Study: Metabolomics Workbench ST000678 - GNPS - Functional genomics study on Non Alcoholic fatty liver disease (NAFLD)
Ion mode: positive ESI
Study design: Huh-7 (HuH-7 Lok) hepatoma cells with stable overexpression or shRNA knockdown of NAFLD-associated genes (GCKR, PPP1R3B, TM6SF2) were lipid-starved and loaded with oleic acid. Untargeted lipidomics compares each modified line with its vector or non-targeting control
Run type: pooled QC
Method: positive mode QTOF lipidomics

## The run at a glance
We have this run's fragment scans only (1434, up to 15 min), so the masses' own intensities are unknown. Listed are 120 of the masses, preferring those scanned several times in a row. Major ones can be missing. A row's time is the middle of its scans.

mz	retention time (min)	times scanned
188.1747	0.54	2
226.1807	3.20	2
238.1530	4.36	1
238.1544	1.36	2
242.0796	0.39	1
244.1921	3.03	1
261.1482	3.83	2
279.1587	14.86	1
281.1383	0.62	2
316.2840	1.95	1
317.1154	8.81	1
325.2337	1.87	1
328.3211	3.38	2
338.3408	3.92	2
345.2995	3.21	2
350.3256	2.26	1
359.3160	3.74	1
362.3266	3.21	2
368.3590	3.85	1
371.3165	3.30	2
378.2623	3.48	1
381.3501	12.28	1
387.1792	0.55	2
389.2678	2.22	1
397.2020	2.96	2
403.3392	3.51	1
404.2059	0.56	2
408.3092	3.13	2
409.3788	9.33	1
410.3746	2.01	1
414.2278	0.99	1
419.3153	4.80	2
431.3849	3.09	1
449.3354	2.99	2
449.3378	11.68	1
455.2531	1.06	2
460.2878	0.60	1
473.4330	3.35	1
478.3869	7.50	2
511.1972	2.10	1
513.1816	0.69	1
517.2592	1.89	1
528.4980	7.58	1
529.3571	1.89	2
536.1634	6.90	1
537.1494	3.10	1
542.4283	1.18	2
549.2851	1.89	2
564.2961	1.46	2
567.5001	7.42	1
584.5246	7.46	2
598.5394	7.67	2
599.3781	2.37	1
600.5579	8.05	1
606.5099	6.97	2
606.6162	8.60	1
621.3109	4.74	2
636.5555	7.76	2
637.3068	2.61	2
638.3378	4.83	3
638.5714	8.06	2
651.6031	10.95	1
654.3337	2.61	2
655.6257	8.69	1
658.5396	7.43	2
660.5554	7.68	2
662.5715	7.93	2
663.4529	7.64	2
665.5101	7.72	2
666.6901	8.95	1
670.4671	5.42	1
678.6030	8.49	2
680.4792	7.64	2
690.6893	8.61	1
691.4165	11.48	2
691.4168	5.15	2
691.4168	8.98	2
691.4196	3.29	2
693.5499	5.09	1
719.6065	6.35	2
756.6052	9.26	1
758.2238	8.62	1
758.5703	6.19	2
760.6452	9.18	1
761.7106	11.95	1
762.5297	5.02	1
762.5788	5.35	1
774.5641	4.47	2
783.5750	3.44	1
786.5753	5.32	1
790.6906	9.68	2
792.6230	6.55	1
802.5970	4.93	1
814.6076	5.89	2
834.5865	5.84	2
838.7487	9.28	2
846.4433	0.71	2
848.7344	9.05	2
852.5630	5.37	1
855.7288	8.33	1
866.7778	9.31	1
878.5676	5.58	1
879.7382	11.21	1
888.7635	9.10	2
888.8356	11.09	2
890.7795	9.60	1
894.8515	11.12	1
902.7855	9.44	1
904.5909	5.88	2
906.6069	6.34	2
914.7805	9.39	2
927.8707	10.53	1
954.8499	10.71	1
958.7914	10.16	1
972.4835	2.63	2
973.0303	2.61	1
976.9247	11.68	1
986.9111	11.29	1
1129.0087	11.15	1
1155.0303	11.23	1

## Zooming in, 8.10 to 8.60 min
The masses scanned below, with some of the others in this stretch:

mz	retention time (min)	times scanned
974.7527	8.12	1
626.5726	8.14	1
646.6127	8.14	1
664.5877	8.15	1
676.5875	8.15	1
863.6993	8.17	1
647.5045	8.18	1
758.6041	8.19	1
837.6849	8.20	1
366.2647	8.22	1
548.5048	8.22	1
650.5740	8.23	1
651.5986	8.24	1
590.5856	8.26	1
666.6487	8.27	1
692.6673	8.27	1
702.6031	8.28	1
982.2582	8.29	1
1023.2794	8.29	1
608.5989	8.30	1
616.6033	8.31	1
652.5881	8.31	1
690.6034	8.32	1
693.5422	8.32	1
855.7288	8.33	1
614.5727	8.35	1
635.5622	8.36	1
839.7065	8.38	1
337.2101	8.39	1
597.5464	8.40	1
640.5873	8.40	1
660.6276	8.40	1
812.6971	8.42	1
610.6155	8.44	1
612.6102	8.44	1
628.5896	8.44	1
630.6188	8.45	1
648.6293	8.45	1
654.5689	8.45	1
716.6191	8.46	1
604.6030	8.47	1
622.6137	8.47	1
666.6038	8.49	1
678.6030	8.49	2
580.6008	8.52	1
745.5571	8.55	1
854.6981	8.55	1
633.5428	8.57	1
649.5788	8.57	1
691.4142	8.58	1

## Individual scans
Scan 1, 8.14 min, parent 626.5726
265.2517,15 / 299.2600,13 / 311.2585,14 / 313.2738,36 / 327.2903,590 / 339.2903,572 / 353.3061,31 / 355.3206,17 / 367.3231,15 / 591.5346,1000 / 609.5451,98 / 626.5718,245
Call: diacylglycerol; DG 17:0_18:1; C38H72O5; [M+NH4]+.
Peak assignments:
626.5718: precursor
609.5451: C38H73O5+
591.5346: C38H71O4+
339.2903: C21H39O3+
327.2903: C20H39O3+

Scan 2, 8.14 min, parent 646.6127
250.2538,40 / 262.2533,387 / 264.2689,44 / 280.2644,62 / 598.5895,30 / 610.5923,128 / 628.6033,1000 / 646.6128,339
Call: Ion C42H80NO3+, likely [M+H]+ of C42H79NO3; structure open. (p = 0.99). Likely class: Sphingolipids.
Peak assignments:
646.6128: precursor
628.6033: C42H78NO2+
610.5923: C42H76NO+
280.2644: C18H34NO+
264.2689: C18H34N+
262.2533: C18H32N+

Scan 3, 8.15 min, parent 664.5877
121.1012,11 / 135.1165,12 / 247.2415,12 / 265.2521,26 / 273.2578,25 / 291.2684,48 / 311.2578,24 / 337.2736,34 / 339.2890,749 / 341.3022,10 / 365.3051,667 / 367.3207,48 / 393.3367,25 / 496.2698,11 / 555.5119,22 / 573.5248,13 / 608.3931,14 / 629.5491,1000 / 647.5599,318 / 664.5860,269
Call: diacylglycerol; DG 18:1_20:2; C41H74O5; [M+NH4]+.
Peak assignments:
664.5860: precursor
647.5599: C41H75O5+
629.5491: C41H73O4+
367.3207: C23H43O3+
365.3051: C23H41O3+
339.2890: C21H39O3+
291.2684: C20H35O+

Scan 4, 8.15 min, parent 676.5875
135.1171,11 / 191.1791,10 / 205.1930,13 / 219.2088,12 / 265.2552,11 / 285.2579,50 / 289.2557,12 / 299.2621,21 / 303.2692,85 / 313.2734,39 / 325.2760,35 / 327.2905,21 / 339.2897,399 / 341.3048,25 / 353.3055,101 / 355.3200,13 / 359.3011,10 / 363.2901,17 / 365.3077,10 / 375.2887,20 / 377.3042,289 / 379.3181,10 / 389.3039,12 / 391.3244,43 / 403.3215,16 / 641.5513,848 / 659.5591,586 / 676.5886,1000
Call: [M+NH4]+ of DG 18:1_21:3, C42H74O5 (rule-based lipid annotation).
Peak assignments:
676.5886: precursor
659.5591: C42H75O5+
641.5513: C42H73O4+
377.3042: C24H41O3+
353.3055: C22H41O3+
339.2897: C21H39O3+
313.2734: C19H37O3+
303.2692: C21H35O+
285.2579: C21H33+

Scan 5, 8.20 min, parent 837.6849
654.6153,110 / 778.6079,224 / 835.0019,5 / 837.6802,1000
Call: [M+Na]+ of SM 42:1;O2, C47H95N2O6P. (p = 0.94).
Peak assignments:
837.6802: precursor
778.6079: C44H86NNaO6P+

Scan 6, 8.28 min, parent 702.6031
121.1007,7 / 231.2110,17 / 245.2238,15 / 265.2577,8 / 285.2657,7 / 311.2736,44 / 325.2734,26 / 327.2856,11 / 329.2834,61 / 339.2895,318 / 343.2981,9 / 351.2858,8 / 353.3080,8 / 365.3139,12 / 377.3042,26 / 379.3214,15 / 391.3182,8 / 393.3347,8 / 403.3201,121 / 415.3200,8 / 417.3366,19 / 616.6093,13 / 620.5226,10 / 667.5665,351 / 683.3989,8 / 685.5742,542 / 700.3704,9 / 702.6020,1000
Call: DG 18:1_23:4, C44H76O5, [M+NH4]+; diacylglycerol by its class-specific fragments.
Peak assignments:
702.6020: precursor
685.5742: C44H77O5+
667.5665: C44H75O4+
403.3201: C26H43O3+
377.3042: C24H41O3+
339.2895: C21H39O3+
329.2834: C23H37O+
325.2734: C20H37O3+
311.2736: C23H35+

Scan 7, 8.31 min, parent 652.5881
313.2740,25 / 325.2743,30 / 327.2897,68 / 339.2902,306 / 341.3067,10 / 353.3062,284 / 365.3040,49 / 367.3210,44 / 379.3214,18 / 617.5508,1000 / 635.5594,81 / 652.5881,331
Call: The fragments point to diacylglycerol: DG 18:1_19:1, C40H74O5, [M+NH4]+.
Peak assignments:
652.5881: precursor
635.5594: C40H75O5+
617.5508: C40H73O4+
367.3210: C23H43O3+
365.3040: C23H41O3+
353.3062: C22H41O3+
339.2902: C21H39O3+
327.2897: C20H39O3+

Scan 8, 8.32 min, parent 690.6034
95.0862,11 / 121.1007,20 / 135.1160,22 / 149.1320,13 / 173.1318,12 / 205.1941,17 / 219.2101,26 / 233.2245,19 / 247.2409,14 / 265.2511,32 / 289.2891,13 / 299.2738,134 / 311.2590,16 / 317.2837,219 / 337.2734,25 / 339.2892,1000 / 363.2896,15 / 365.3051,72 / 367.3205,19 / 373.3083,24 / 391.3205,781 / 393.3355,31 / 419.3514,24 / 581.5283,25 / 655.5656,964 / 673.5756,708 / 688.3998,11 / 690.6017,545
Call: DG 18:1_22:3, C43H76O5, [M+NH4]+; diacylglycerol by its class-specific fragments.
Peak assignments:
690.6017: precursor
673.5756: C43H77O5+
655.5656: C43H75O4+
391.3205: C25H43O3+
365.3051: C23H41O3+
339.2892: C21H39O3+
317.2837: C22H37O+
299.2738: C22H35+

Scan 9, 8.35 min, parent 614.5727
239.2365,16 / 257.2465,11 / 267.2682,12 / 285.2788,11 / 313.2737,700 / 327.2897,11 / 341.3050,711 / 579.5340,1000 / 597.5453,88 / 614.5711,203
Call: diacylglycerol; DG 16:0_18:0; C37H72O5; [M+NH4]+.
Peak assignments:
614.5711: precursor
597.5453: C37H73O5+
579.5340: C37H71O4+
341.3050: C21H41O3+
313.2737: C19H37O3+

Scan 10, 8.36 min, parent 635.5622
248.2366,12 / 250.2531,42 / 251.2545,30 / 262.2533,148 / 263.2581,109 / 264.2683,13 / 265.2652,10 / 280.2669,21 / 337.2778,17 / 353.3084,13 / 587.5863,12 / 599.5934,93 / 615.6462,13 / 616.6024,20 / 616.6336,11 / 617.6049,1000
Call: Comes out with scan 7, and together they fit one molecule, C40H74O5, as [M+NH4]+ there and [M+H]+ here. That would make the ion C40H75O5+.

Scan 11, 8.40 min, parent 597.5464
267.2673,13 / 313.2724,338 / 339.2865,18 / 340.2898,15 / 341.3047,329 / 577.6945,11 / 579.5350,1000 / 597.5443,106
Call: Elutes with scan 9, and together they fit one molecule, C37H72O5, as [M+NH4]+ there and [M+H]+ here. So this ion is probably C37H73O5+.
Peak assignments:
597.5443: precursor
579.5350: C37H71O4+
341.3047: C21H41O3+
313.2724: C19H37O3+

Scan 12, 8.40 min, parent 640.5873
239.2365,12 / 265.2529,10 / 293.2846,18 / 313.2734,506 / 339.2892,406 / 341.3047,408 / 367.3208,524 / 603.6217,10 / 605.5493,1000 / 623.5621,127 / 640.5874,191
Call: [M+NH4]+ of DG 36:1, C39H74O5 (rule-based lipid annotation).
Peak assignments:
640.5874: precursor
623.5621: C39H75O5+
605.5493: C39H73O4+
367.3208: C23H43O3+
341.3047: C21H41O3+
339.2892: C21H39O3+
313.2734: C19H37O3+

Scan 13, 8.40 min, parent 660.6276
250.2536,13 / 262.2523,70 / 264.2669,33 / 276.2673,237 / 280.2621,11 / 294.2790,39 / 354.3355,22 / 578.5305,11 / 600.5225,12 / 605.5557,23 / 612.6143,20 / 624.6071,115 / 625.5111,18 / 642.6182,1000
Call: Ion C43H82NO3+, likely [M+H]+ of C43H81NO3; structure open. (p = 0.97). Likely class: Sphingolipids.
Peak assignments:
642.6182: C43H80NO2+
624.6071: C43H78NO+
276.2673: C19H34N+
262.2523: C18H32N+

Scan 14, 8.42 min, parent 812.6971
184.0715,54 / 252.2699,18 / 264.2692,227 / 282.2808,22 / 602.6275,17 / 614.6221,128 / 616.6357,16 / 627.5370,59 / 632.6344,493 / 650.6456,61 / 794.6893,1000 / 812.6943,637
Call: Ion C48H94NO8+, likely [M+H]+ of C48H93NO8; structure open. (p = 1.00). Likely class: Sphingolipids.
Peak assignments:
812.6943: precursor
794.6893: C48H92NO7+
650.6456: C42H84NO3+
632.6344: C42H82NO2+
614.6221: C42H80NO+
264.2692: C18H34N+

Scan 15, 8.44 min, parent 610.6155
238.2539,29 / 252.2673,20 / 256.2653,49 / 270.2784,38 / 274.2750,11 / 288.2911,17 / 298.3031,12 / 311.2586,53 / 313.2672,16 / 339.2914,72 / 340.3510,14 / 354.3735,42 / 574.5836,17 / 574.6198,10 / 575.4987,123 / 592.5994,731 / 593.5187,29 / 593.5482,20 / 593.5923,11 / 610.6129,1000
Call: A weak lead: Cer 39:0;O2, C39H79NO3, [M+H]+. (p = 0.94).
Peak assignments:
610.6129: precursor
592.5994: C39H78NO2+
354.3735: C23H48NO+
311.2586: C19H35O3+
270.2784: C17H36NO+
238.2539: C16H32N+

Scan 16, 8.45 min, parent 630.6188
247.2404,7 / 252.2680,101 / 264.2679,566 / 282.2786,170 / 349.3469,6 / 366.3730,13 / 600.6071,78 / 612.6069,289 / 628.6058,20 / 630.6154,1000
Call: Ion formula C42H80NO2+; adduct and structure open. (p = 1.00). Likely class: Sphingolipids.
Peak assignments:
630.6154: precursor
612.6069: C42H78NO+
600.6071: C41H78NO+
282.2786: C18H36NO+
264.2679: C18H34N+
252.2680: C17H34N+

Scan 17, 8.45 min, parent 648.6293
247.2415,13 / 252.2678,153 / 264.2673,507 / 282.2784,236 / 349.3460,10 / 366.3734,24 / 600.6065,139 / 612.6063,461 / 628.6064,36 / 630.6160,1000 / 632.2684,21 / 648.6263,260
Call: Lipid: Cer 18:1;O2/24:1 (C42H81NO3, [M+H]+).
Peak assignments:
648.6263: precursor
630.6160: C42H80NO2+
612.6063: C42H78NO+
600.6065: C41H78NO+
282.2784: C18H36NO+
264.2673: C18H34N+
252.2678: C17H34N+

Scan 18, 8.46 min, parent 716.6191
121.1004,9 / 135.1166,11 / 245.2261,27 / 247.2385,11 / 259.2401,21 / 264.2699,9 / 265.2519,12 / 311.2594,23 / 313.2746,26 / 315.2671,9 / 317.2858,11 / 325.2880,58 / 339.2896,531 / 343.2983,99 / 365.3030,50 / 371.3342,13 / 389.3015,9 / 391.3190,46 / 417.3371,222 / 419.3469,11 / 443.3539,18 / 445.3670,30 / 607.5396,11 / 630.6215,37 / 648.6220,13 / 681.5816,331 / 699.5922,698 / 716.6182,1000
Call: diacylglycerol; DG 18:1_24:4; C45H78O5; [M+NH4]+.
Peak assignments:
716.6182: precursor
699.5922: C45H79O5+
681.5816: C45H77O4+
445.3670: C29H49O3+
417.3371: C27H45O3+
391.3190: C25H43O3+
365.3030: C23H41O3+
343.2983: C24H39O+
339.2896: C21H39O3+
325.2880: C24H37+

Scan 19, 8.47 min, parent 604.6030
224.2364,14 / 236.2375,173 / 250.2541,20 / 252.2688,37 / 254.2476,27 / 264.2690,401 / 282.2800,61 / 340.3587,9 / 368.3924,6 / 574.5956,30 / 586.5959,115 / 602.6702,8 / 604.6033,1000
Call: Ion formula C40H78NO2+; adduct and structure open. (p = 0.99). Likely class: Sphingolipids.
Peak assignments:
604.6033: precursor
282.2800: C18H36NO+
264.2690: C18H34N+
254.2476: C16H32NO+
252.2688: C17H34N+
236.2375: C16H30N+

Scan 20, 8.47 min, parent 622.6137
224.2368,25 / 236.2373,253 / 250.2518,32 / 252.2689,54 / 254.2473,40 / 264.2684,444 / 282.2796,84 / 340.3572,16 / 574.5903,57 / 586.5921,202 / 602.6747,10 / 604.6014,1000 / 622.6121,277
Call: Fragments are those of a ceramide. Mass fits Cer 40:1;O2, C40H79NO3, as [M+H]+. Sum composition; the individual chains are not resolved.
Peak assignments:
622.6121: precursor
604.6014: C40H78NO2+
586.5921: C40H76NO+
574.5903: C39H76NO+
282.2796: C18H36NO+
264.2684: C18H34N+
254.2473: C16H32NO+
252.2689: C17H34N+
236.2373: C16H30N+

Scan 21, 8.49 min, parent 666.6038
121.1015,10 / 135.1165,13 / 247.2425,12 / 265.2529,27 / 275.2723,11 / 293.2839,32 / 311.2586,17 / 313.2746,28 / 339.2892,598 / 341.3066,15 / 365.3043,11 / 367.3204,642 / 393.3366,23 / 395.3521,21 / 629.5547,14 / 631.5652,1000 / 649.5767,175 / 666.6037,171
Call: Fragments are those of a diacylglycerol. Mass fits DG 18:1_20:1, C41H76O5, as [M+NH4]+.
Peak assignments:
666.6037: precursor
649.5767: C41H77O5+
631.5652: C41H75O4+
367.3204: C23H43O3+
339.2892: C21H39O3+

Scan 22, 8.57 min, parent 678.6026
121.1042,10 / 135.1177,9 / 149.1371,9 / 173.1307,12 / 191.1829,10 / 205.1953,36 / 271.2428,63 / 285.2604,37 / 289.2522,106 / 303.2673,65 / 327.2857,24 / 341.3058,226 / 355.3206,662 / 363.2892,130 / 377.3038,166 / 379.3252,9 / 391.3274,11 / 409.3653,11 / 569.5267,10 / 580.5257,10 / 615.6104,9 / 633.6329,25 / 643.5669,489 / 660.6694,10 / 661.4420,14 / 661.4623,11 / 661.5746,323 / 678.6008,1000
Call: Level 3: DG 39:3 | C42H76O5 | [M+NH4]+.
Peak assignments:
678.6008: precursor
661.5746: C42H77O5+
643.5669: C42H75O4+
377.3038: C24H41O3+
363.2892: C23H39O3+
355.3206: C22H43O3+
341.3058: C21H41O3+
303.2673: C21H35O+
289.2522: C20H33O+
271.2428: C20H31+
205.1953: C15H25+

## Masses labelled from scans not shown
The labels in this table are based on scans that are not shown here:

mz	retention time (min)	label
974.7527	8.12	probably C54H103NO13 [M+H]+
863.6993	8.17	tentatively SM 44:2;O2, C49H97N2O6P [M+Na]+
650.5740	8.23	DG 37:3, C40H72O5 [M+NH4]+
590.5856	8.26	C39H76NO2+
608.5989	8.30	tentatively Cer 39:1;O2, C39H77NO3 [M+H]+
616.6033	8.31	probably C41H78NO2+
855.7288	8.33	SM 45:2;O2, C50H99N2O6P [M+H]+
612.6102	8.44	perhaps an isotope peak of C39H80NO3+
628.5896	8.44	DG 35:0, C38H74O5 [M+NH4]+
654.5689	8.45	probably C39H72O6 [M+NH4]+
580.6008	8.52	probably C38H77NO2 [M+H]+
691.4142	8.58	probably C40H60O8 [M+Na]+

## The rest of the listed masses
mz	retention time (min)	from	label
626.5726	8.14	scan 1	DG 17:0_18:1, C38H72O5 [M+NH4]+
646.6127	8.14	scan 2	probably C42H79NO3 [M+H]+
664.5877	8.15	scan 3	DG 18:1_20:2, C41H74O5 [M+NH4]+
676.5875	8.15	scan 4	DG 18:1_21:3, C42H74O5 [M+NH4]+
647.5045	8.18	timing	probably [M+K]+ of the molecule that gives 626.5726 (DG 17:0_18:1)
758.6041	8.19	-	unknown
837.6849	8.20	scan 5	SM 42:1;O2, C47H95N2O6P [M+Na]+
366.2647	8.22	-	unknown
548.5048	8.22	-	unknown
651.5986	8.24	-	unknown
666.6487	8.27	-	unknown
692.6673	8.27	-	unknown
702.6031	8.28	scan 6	DG 18:1_23:4, C44H76O5 [M+NH4]+
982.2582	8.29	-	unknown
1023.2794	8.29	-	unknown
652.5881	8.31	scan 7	DG 18:1_19:1, C40H74O5 [M+NH4]+
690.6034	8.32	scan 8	DG 18:1_22:3, C43H76O5 [M+NH4]+
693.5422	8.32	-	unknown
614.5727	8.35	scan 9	DG 16:0_18:0, C37H72O5 [M+NH4]+
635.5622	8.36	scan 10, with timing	probably [M+H]+ of the molecule that gives 652.5881 (DG 18:1_19:1)
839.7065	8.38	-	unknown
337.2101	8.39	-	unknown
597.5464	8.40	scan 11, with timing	probably [M+H]+ of the molecule that gives 614.5727 (DG 16:0_18:0)
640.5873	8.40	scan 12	DG 36:1, C39H74O5 [M+NH4]+
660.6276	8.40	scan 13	probably C43H81NO3 [M+H]+
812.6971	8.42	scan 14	probably C48H93NO8 [M+H]+
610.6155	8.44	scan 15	tentatively Cer 39:0;O2, C39H79NO3 [M+H]+
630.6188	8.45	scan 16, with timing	probably [M+H-H2O]+ of the molecule that gives 648.6293 (Cer 18:1;O2/24:1)
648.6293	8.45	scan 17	Cer 18:1;O2/24:1, C42H81NO3 [M+H]+
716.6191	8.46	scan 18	DG 18:1_24:4, C45H78O5 [M+NH4]+
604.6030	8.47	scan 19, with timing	probably [M+H-H2O]+ of the molecule that gives 622.6137 (Cer 40:1;O2)
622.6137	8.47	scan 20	Cer 40:1;O2, C40H79NO3 [M+H]+
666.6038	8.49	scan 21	DG 18:1_20:1, C41H76O5 [M+NH4]+
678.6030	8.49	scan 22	DG 39:3, C42H76O5 [M+NH4]+
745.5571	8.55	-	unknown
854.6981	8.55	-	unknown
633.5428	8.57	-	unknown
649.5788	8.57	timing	probably [M+H]+ of the molecule that gives 666.6038 (DG 18:1_20:1)

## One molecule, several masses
- At 8.14 min, 2 masses probably come from one molecule, DG 17:0_18:1 (C38H72O5): 626.5726 [M+NH4]+ and 647.5045 [M+K]+.
- At 8.31 min, 2 masses probably come from one molecule, DG 18:1_19:1 (C40H74O5): 652.5881 [M+NH4]+ and 635.5622 [M+H]+.
- At 8.35 min, 2 masses probably come from one molecule, DG 16:0_18:0 (C37H72O5): 614.5727 [M+NH4]+ and 597.5464 [M+H]+.
- At 8.45 min, 2 masses probably come from one molecule, Cer 18:1;O2/24:1 (C42H81NO3): 648.6293 [M+H]+ and 630.6188 [M+H-H2O]+.
- At 8.47 min, 2 masses probably come from one molecule, Cer 40:1;O2 (C40H79NO3): 622.6137 [M+H]+ and 604.6030 [M+H-H2O]+.
- At 8.49 min, 2 masses probably come from one molecule, DG 18:1_20:1 (C41H76O5): 666.6038 [M+NH4]+ and 649.5788 [M+H]+.